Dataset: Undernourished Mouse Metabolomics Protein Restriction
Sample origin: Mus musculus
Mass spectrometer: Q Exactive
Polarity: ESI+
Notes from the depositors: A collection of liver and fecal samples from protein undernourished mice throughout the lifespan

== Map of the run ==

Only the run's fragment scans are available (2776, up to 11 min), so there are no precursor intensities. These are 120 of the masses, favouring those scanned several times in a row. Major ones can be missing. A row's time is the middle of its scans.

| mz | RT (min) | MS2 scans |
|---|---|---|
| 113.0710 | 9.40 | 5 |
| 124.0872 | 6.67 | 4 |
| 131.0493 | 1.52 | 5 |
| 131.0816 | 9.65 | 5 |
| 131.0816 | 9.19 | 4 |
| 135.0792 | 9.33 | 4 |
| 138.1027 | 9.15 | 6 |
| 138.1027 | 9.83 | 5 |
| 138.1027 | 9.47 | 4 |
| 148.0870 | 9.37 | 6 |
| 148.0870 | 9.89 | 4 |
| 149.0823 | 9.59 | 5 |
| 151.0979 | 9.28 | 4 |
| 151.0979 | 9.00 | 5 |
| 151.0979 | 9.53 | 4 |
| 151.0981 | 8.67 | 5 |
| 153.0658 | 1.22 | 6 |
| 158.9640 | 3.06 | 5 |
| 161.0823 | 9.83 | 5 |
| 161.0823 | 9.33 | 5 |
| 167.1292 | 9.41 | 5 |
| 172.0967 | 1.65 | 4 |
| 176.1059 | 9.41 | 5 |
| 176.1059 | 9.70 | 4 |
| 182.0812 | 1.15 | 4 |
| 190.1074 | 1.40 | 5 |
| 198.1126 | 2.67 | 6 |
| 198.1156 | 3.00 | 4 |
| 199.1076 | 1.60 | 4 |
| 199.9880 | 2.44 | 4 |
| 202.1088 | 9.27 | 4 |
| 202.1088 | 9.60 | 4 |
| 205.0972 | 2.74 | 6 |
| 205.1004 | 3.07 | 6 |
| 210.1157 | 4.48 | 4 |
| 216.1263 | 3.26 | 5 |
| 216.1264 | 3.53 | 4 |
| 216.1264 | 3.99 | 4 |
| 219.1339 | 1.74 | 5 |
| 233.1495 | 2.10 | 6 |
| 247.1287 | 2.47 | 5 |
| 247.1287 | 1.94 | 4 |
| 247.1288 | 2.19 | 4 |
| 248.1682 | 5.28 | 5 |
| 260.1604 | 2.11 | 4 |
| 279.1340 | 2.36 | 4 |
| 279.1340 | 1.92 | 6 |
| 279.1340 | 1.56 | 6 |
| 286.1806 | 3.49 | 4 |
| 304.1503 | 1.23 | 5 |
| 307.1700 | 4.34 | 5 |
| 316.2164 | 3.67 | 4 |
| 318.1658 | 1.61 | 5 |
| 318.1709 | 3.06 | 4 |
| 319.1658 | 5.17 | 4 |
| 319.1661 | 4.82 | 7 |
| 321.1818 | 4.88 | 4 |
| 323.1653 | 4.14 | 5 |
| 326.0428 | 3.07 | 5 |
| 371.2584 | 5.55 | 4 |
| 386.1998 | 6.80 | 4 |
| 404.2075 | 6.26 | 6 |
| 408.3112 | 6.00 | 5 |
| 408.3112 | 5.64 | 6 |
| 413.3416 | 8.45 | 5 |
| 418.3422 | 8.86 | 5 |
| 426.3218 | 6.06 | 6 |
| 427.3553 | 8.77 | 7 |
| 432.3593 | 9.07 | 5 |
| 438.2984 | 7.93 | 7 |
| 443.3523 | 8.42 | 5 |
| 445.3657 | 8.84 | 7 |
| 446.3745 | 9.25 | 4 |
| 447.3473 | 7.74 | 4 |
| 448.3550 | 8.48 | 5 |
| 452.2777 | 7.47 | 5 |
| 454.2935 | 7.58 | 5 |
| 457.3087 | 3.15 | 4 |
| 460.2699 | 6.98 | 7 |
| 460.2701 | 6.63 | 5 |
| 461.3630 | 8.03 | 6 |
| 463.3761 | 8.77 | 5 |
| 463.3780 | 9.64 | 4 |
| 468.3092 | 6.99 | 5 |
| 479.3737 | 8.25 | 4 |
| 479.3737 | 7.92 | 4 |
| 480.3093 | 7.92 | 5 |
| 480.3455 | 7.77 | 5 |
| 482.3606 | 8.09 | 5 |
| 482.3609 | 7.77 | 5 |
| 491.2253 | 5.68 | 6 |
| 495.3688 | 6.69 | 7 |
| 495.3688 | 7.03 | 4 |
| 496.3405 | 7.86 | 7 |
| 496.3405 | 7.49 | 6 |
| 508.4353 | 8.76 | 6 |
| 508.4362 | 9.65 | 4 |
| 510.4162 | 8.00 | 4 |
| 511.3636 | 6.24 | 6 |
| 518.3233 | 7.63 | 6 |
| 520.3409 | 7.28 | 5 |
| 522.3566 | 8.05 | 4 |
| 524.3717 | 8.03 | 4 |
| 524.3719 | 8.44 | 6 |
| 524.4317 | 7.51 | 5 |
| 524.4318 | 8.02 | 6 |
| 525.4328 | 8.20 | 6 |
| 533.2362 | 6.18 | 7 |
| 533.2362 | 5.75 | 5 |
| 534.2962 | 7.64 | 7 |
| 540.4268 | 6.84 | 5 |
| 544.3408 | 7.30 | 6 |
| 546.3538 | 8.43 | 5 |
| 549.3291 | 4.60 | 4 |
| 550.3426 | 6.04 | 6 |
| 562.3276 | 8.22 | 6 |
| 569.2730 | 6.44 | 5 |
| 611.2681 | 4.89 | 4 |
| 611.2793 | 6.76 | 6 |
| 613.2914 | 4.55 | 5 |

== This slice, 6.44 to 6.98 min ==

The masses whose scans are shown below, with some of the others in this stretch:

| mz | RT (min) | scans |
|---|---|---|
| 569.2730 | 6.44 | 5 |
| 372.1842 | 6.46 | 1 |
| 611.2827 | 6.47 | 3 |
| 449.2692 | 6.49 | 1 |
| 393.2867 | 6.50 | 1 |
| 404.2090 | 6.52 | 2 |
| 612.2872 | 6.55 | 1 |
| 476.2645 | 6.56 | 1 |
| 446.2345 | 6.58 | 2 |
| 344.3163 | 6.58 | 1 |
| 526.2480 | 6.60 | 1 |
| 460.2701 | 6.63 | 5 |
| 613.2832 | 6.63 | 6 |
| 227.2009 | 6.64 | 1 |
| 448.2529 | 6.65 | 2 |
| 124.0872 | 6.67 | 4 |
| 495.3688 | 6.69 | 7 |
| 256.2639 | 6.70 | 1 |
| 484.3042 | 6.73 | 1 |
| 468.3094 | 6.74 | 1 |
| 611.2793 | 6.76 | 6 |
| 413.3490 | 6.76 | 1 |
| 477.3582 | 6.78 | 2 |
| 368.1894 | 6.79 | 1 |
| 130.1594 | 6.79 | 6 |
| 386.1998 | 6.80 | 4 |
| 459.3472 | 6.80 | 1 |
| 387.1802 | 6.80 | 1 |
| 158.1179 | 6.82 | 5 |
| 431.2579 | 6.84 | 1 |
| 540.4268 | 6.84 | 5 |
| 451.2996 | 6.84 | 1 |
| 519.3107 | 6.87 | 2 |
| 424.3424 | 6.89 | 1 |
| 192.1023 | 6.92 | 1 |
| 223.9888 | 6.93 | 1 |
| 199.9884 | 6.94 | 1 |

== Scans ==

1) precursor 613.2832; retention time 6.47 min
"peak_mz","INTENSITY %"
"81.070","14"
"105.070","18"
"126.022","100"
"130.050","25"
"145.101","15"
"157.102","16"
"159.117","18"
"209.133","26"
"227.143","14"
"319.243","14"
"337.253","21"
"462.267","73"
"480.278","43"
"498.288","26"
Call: [M+NH4]+ of C26H45NO10S2; a weak lead is 3-Sulfocholyltaurine, CC(CCC(=O)NCCS(=O)(=O)O)C1CCC2C3C(O)CC4CC(OS(=O)(=O)O)CCC4(C)C3CC(O)C12C or something close to it. (p = 0.52).
Peaks:
  81.070 C6H9+
  105.070 C8H9+
  126.022 C2H8NO3S+
  130.050 C5H8NO3+
  145.101 C11H13+
  157.102 C12H13+
  159.117 C12H15+
  227.143 C16H19O+
  480.278 C22H42NO10+
Ranked candidates for C26H45NO10S2 [M+NH4]+:
  3-Sulfocholyltaurine, CC(CCC(=O)NCCS(=O)(=O)O)C1CCC2C3C(O)CC4CC(OS(=O)(=O)O)CCC4(C)C3CC(O)C12C (0.26)
  CC(CCC(=O)NCCS(=O)(=O)O)C1CCC2C3C(OS(=O)(=O)O)CC4CC(O)CCC4(C)C3CC(O)C12C (0.16)
  something else (0.58)

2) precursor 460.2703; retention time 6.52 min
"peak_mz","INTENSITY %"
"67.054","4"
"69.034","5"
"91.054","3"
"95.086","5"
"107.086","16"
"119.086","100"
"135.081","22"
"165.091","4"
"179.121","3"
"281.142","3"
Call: Ion formula probably C26H38NO6+. This scan alone may not settle the call. (p = 0.68).
Peaks:
  69.034 C4H5O+
  95.086 C7H11+
  107.086 C8H11+
  119.086 C9H11+
  135.081 C9H11O+
  165.091 C10H13O2+

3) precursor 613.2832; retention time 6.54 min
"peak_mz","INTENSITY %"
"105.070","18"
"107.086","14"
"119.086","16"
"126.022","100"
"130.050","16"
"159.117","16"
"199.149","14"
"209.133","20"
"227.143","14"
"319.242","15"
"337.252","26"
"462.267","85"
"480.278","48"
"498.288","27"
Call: [M+NH4]+ of C26H45NO10S2; a weak lead is 3-Sulfocholyltaurine, CC(CCC(=O)NCCS(=O)(=O)O)C1CCC2C3C(O)CC4CC(OS(=O)(=O)O)CCC4(C)C3CC(O)C12C or something close to it. (p = 0.52).
Peaks:
  105.070 C8H9+
  107.086 C8H11+
  119.086 C9H11+
  126.022 C2H8NO3S+
  130.050 C5H8NO3+
  159.117 C12H15+
  199.149 C15H19+
  227.143 C16H19O+
Ranked candidates for C26H45NO10S2 [M+NH4]+:
  3-Sulfocholyltaurine, CC(CCC(=O)NCCS(=O)(=O)O)C1CCC2C3C(O)CC4CC(OS(=O)(=O)O)CCC4(C)C3CC(O)C12C (0.26)
  CC(CCC(=O)NCCS(=O)(=O)O)C1CCC2C3C(OS(=O)(=O)O)CC4CC(O)CCC4(C)C3CC(O)C12C (0.16)
  something else (0.58)

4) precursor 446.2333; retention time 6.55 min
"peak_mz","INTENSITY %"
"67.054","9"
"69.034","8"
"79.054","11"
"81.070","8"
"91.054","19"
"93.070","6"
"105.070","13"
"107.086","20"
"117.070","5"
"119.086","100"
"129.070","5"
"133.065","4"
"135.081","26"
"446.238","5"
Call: Ion formula probably C28H32NO4+. (p = 0.54).
Peaks:
  67.054 C5H7+
  69.034 C4H5O+
  79.054 C6H7+
  81.070 C6H9+
  91.054 C7H7+
  93.070 C7H9+
  105.070 C8H9+
  107.086 C8H11+
  117.070 C9H9+
  119.086 C9H11+
  129.070 C10H9+
  133.065 C9H9O+
  135.081 C9H11O+
  446.238 C28H32NO4+ precursor

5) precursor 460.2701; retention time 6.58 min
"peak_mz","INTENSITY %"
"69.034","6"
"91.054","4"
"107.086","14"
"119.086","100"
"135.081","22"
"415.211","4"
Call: Ion formula probably C26H38NO6+. This scan alone may not settle the call. (p = 0.71).
Peaks:
  69.034 C4H5O+
  91.054 C7H7+
  107.086 C8H11+
  119.086 C9H11+
  135.081 C9H11O+

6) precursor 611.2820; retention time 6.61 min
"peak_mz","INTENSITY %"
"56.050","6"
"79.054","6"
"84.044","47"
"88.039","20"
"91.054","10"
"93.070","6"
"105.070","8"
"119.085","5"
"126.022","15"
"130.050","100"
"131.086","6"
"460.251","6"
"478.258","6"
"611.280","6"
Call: Small ions: 131.086 C10H11+, 130.050 C5H8NO3+, 119.085 C9H11+, 105.070 C8H9+, 93.070 C7H9+, 91.054 C7H7+, 88.039 C3H6NO2+, 84.044 C4H6NO+, 79.054 C6H7+, 56.050 C3H6N+. Commonly read as 84.044 (glutamate or glutamine fragment), though other structures fit. Ranked ion formulas (unconfirmed): C29H43N2O12+, score 0.28. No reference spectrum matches.

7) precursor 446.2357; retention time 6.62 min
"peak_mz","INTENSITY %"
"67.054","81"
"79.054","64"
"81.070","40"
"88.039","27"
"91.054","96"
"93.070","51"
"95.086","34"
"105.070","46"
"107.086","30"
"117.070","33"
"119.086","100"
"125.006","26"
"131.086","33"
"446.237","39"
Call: Ranked ion formulas (unconfirmed): C25H36NO4S+, score 0.77. Top candidate: [M+H]+ of C25H35NO4S. If C25H36NO4S+: assigned product ions: 131.086 C10H11+, 125.006 C6H5OS+, 119.086 C9H11+, 117.070 C9H9+, 107.086 C8H11+, 105.070 C8H9+, 95.086 C7H11+, 93.070 C7H9+, 91.054 C7H7+, 88.039 C3H6NO2+, 81.070 C6H9+, 79.054 C6H7+, 67.054 C5H7+. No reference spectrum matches.

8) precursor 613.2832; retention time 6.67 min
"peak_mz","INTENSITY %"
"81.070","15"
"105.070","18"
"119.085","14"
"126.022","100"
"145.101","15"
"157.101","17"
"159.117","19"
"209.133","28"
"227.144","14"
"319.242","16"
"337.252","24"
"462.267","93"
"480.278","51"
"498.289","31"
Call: [M+NH4]+ of C26H45NO10S2; a weak lead is 3-Sulfocholyltaurine, CC(CCC(=O)NCCS(=O)(=O)O)C1CCC2C3C(O)CC4CC(OS(=O)(=O)O)CCC4(C)C3CC(O)C12C or something close to it. (p = 0.52).
Peaks:
  81.070 C6H9+
  105.070 C8H9+
  119.085 C9H11+
  126.022 C2H8NO3S+
  145.101 C11H13+
  157.101 C12H13+
  159.117 C12H15+
  227.144 C16H19O+
Ranked candidates for C26H45NO10S2 [M+NH4]+:
  3-Sulfocholyltaurine, CC(CCC(=O)NCCS(=O)(=O)O)C1CCC2C3C(O)CC4CC(OS(=O)(=O)O)CCC4(C)C3CC(O)C12C (0.26)
  CC(CCC(=O)NCCS(=O)(=O)O)C1CCC2C3C(OS(=O)(=O)O)CC4CC(O)CCC4(C)C3CC(O)C12C (0.16)
  something else (0.58)

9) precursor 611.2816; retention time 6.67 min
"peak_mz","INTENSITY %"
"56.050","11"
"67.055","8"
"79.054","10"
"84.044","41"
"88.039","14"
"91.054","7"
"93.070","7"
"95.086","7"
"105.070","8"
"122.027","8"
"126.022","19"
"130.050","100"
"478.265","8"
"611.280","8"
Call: Small ions: 130.050 C5H8NO3+, 105.070 C8H9+, 95.086 C7H11+, 93.070 C7H9+, 91.054 C7H7+, 88.039 C3H6NO2+, 84.044 C4H6NO+, 79.054 C6H7+, 67.055 C5H7+, 56.050 C3H6N+. Commonly read as 84.044 (glutamate or glutamine fragment), though other structures fit. No confident formula. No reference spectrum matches.

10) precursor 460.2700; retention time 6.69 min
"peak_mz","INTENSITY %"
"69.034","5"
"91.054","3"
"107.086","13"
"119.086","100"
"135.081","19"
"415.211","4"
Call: Ion formula probably C26H38NO6+. This scan alone may not settle the call. (p = 0.71).
Peaks:
  69.034 C4H5O+
  107.086 C8H11+
  119.086 C9H11+
  135.081 C9H11O+

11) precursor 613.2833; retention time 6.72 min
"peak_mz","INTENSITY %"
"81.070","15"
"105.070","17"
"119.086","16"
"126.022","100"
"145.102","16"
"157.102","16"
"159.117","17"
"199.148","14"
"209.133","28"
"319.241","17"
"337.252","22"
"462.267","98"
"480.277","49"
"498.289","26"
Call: [M+NH4]+ of C26H45NO10S2; a weak lead is 3-Sulfocholyltaurine, CC(CCC(=O)NCCS(=O)(=O)O)C1CCC2C3C(O)CC4CC(OS(=O)(=O)O)CCC4(C)C3CC(O)C12C or something close to it. (p = 0.52).
Peaks:
  81.070 C6H9+
  105.070 C8H9+
  119.086 C9H11+
  126.022 C2H8NO3S+
  145.102 C11H13+
  157.102 C12H13+
  159.117 C12H15+
  199.148 C15H19+
Ranked candidates for C26H45NO10S2 [M+NH4]+:
  3-Sulfocholyltaurine, CC(CCC(=O)NCCS(=O)(=O)O)C1CCC2C3C(O)CC4CC(OS(=O)(=O)O)CCC4(C)C3CC(O)C12C (0.26)
  CC(CCC(=O)NCCS(=O)(=O)O)C1CCC2C3C(OS(=O)(=O)O)CC4CC(O)CCC4(C)C3CC(O)C12C (0.16)
  something else (0.58)

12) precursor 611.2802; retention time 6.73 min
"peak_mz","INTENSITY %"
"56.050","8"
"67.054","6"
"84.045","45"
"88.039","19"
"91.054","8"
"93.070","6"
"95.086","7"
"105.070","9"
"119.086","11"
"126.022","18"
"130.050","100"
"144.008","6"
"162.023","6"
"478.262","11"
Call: Small ions: 130.050 C5H8NO3+, 119.086 C9H11+, 105.070 C8H9+, 95.086 C7H11+, 93.070 C7H9+, 91.054 C7H7+, 88.039 C3H6NO2+, 84.045 C4H6NO+, 67.054 C5H7+, 56.050 C3H6N+. Commonly read as 84.045 (glutamate or glutamine fragment), though other structures fit. No confident formula. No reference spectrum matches.

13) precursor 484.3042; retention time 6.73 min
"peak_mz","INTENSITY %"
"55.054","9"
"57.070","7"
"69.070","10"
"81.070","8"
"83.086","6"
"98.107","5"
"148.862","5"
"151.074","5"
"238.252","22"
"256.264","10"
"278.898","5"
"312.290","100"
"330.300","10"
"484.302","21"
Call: Ion formula probably C22H47NO8P+. Another ion of the same compound would help confirm this. (p = 0.67).
Peaks:
  55.054 C4H7+
  57.070 C4H9+
  69.070 C5H9+
  81.070 C6H9+
  83.086 C6H11+
  256.264 C16H34NO+
  312.290 C19H38NO2+
  330.300 C19H40NO3+
  484.302 C22H47NO8P+ precursor

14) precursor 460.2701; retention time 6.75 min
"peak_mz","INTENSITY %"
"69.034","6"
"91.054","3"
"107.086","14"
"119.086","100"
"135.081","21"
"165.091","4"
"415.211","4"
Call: Ion formula probably C26H38NO6+. This scan alone may not settle the call. (p = 0.70).
Peaks:
  69.034 C4H5O+
  107.086 C8H11+
  119.086 C9H11+
  135.081 C9H11O+

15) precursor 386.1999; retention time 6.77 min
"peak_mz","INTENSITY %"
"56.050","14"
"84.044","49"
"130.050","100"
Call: The ion is C19H32NO5S+. Another ion of the same compound would help confirm this. (p = 0.95).
Peaks:
  56.050 C3H6N+
  84.044 C4H6NO+
  130.050 C5H8NO3+

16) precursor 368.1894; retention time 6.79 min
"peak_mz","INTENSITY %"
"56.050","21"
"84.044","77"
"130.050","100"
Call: Ion formula probably C19H30NO4S+. Another ion of the same compound would help confirm this. (p = 0.87).
Peaks:
  56.050 C3H6N+
  84.044 C4H6NO+
  130.050 C5H8NO3+

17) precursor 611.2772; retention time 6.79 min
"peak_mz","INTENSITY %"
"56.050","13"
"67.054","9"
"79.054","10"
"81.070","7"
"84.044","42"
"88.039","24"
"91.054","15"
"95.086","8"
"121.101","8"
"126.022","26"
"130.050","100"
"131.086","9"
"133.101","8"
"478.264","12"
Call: Small ions: 133.101 C10H13+, 131.086 C10H11+, 130.050 C5H8NO3+, 121.101 C9H13+, 95.086 C7H11+, 91.054 C7H7+, 88.039 C3H6NO2+, 84.044 C4H6NO+, 81.070 C6H9+, 79.054 C6H7+, 67.054 C5H7+, 56.050 C3H6N+. Commonly read as 84.044 (glutamate or glutamine fragment), though other structures fit. No confident formula. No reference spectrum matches.

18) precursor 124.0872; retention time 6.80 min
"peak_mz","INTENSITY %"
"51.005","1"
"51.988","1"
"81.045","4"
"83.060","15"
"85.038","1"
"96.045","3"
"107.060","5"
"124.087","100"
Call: The ion is C6H10N3+. (p = 1.00).
Peaks:
  81.045 C4H5N2+
  83.060 C4H7N2+
  107.060 C6H7N2+
  124.087 C6H10N3+ precursor

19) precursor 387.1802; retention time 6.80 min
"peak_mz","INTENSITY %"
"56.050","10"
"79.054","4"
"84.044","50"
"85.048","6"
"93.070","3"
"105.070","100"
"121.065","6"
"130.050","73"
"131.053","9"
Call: Tentatively Cc1ccc(C2OC3COC(c4ccc(C)cc4)OC3C(C(O)CO)O2)cc1 (C22H26O6, [M+H]+). Some main peaks are unassigned, so the spectrum may be mixed.

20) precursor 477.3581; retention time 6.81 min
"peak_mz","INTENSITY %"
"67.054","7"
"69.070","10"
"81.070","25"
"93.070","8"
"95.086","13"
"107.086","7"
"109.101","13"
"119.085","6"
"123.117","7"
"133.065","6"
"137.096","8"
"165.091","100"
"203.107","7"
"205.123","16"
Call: C29H49O5+; most likely C29H48O5 as [M+H]+. No structure assigned. (p = 0.88).
Peaks:
  67.054 C5H7+
  69.070 C5H9+
  81.070 C6H9+
  93.070 C7H9+
  95.086 C7H11+
  107.086 C8H11+
  109.101 C8H13+
  119.085 C9H11+
  123.117 C9H15+
  133.065 C9H9O+
  137.096 C9H13O+
  165.091 C10H13O2+
  203.107 C13H15O2+
  205.123 C13H17O2+

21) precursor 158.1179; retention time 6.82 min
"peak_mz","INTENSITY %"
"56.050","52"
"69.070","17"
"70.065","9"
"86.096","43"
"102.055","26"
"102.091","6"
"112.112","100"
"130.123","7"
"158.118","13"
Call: C8H16NO2+; most likely C8H15NO2 as [M+H]+. No structure assigned. (p = 0.87).
Peaks:
  56.050 C3H6N+
  69.070 C5H9+
  70.065 C4H8N+
  86.096 C5H12N+
  102.055 C4H8NO2+
  102.091 C5H12NO+
  112.112 C7H14N+
  130.123 C7H16NO+
  158.118 C8H16NO2+ precursor
Ranked candidates for C8H15NO2 [M+H]+:
  2-(ethenylamino)-4-methylpentanoic acid, C=CNC(CC(C)C)C(=O)O (0.13)
  2-methyl-4-(2-methylpropyl)-1,3-oxazolidin-5-one, CC(C)CC1NC(C)OC1=O (0.04)
  something else (0.83)

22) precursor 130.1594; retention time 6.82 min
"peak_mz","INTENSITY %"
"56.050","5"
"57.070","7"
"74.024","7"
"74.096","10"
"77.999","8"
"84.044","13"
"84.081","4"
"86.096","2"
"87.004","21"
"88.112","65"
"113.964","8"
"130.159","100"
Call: The ion is C8H20N+. (p = 1.00).
Peaks:
  57.070 C4H9+
  74.096 C4H12N+
  88.112 C5H14N+
  130.159 C8H20N+ precursor

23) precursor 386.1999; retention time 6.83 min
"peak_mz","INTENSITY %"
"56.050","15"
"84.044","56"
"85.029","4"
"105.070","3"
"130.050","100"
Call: C19H32NO5S+; most likely C19H31NO5S as [M+H]+. No structure assigned. (p = 0.79).
Peaks:
  56.050 C3H6N+
  84.044 C4H6NO+
  85.029 C4H5O2+
  130.050 C5H8NO3+

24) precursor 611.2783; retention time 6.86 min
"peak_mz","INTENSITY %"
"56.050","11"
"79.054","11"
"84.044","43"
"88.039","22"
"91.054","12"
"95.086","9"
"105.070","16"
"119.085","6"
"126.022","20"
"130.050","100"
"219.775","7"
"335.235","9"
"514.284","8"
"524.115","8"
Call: Small ions: 130.050 C5H8NO3+, 119.085 C9H11+, 105.070 C8H9+, 95.086 C7H11+, 91.054 C7H7+, 88.039 C3H6NO2+, 84.044 C4H6NO+, 79.054 C6H7+, 56.050 C3H6N+. Commonly read as 84.044 (glutamate or glutamine fragment), though other structures fit. No confident formula. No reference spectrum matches.

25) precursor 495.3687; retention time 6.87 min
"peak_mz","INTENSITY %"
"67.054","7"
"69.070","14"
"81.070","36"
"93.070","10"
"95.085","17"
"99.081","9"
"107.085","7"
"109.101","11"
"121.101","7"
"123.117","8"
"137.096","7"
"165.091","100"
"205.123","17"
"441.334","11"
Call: C29H51O6+; most likely C29H50O6 as [M+H]+. No structure assigned. (p = 0.94).
Peaks:
  67.054 C5H7+
  69.070 C5H9+
  81.070 C6H9+
  93.070 C7H9+
  95.085 C7H11+
  99.081 C6H11O+
  107.085 C8H11+
  109.101 C8H13+
  121.101 C9H13+
  123.117 C9H15+
  137.096 C9H13O+
  165.091 C10H13O2+
  205.123 C13H17O2+

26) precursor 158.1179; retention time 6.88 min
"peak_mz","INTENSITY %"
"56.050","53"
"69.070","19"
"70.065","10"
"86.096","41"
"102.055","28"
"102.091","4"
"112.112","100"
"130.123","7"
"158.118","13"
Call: C8H16NO2+; most likely C8H15NO2 as [M+H]+. No structure assigned. (p = 0.87). Class: Carboxylic acids and derivatives.
Peaks:
  56.050 C3H6N+
  69.070 C5H9+
  70.065 C4H8N+
  86.096 C5H12N+
  102.055 C4H8NO2+
  112.112 C7H14N+
  130.123 C7H16NO+
  158.118 C8H16NO2+ precursor
Ranked candidates for C8H15NO2 [M+H]+:
  2-(ethenylamino)-4-methylpentanoic acid, C=CNC(CC(C)C)C(=O)O (0.13)
  2-methyl-4-(2-methylpropyl)-1,3-oxazolidin-5-one, CC(C)CC1NC(C)OC1=O (0.04)
  something else (0.83)

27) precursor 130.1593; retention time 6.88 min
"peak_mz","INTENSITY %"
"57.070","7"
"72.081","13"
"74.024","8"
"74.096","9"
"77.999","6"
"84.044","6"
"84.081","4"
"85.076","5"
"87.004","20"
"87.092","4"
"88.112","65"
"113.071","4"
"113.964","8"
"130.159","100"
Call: The ion is C8H20N+. (p = 0.96). Class: Organonitrogen compounds.
Peaks:
  57.070 C4H9+
  72.081 C4H10N+
  74.096 C4H12N+
  88.112 C5H14N+
  130.159 C8H20N+ precursor

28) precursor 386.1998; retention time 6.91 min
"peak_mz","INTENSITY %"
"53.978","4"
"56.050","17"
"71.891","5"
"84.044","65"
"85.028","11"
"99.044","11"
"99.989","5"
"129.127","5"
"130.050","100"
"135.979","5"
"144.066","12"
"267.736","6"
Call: C19H32NO5S+; most likely C19H31NO5S as [M+H]+. No structure assigned. This scan alone may not settle the call. (p = 0.71).
Peaks:
  56.050 C3H6N+
  84.044 C4H6NO+
  85.028 C4H5O2+
  99.044 C5H7O2+
  129.127 C8H17O+
  130.050 C5H8NO3+
  144.066 C6H10NO3+

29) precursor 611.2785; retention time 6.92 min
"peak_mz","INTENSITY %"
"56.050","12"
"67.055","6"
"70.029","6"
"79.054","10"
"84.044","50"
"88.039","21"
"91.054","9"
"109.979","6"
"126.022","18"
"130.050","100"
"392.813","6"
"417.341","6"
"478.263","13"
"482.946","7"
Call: Small ions: 130.050 C5H8NO3+, 91.054 C7H7+, 88.039 C3H6NO2+, 84.044 C4H6NO+, 79.054 C6H7+, 70.029 C3H4NO+, 67.055 C5H7+, 56.050 C3H6N+. Commonly read as 84.044 (glutamate or glutamine fragment), though other structures fit. No confident formula. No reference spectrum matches.

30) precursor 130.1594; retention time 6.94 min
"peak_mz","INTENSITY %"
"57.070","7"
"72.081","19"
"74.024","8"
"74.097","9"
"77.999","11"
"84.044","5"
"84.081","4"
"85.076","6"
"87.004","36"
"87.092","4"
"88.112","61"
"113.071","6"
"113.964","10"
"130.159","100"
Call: The ion is C8H20N+. (p = 1.00).
Peaks:
  57.070 C4H9+
  72.081 C4H10N+
  74.097 C4H12N+
  88.112 C5H14N+
  130.159 C8H20N+ precursor

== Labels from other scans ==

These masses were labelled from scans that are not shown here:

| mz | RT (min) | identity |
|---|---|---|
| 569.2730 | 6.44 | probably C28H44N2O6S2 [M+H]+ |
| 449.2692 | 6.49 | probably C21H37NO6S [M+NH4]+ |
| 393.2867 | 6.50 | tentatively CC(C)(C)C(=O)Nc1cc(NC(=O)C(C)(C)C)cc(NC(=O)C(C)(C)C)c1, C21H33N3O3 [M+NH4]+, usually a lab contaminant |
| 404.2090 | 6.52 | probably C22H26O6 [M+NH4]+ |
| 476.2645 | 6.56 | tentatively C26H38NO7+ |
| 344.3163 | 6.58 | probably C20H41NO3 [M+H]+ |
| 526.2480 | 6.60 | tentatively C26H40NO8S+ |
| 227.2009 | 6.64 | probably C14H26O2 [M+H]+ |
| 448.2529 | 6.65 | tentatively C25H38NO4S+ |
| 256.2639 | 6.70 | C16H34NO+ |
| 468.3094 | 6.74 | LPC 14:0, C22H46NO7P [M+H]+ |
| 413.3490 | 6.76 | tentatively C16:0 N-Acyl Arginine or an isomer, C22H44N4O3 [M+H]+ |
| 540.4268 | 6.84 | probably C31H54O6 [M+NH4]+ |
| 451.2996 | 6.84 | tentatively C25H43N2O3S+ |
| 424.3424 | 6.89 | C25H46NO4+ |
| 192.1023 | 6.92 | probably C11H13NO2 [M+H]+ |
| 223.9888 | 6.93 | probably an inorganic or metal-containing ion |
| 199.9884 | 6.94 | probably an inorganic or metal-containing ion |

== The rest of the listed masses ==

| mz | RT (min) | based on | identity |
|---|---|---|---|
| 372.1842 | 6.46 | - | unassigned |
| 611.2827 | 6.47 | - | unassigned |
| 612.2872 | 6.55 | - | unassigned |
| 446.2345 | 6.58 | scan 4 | tentatively C28H32NO4+ |
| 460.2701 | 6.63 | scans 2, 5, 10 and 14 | tentatively C26H38NO6+ |
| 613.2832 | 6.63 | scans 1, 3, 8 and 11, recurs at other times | tentatively 3-Sulfocholyltaurine or an isomer, C26H45NO10S2 [M+NH4]+ (perhaps background, or a peak's tail) |
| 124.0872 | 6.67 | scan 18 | C6H10N3+ |
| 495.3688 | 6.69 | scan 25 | probably C29H50O6 [M+H]+ |
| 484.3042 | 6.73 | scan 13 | tentatively C22H47NO8P+ |
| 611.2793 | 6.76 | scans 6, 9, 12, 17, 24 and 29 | unassigned |
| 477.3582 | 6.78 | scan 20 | probably C29H48O5 [M+H]+ |
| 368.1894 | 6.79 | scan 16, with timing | probably [M+H-H2O]+ of the molecule that gives 386.1998 (C19H31NO5S) |
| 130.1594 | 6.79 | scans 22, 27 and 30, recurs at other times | C8H20N+ (perhaps background, or a peak's tail) |
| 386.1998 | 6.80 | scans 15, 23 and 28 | probably C19H31NO5S [M+H]+ |
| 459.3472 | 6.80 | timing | probably [M+H-H2O]+ of the molecule that gives 477.3582 (C29H48O5) |
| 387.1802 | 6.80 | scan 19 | tentatively Cc1ccc(C2OC3COC(c4ccc(C)cc4)OC3C(C(O)CO)O2)cc1, C22H26O6 [M+H]+ (the spectrum may be mixed) |
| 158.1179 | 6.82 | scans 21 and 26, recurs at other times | probably C8H15NO2 [M+H]+ (perhaps background, or a peak's tail) |
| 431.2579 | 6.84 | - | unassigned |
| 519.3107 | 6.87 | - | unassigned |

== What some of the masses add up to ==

- At 6.78 min, 2 masses probably come from one molecule, C29H48O5: 477.3582 [M+H]+ and 459.3472 [M+H-H2O]+.
- At 6.80 min, 2 masses probably come from one molecule, C19H31NO5S: 386.1998 [M+H]+ and 368.1894 [M+H-H2O]+.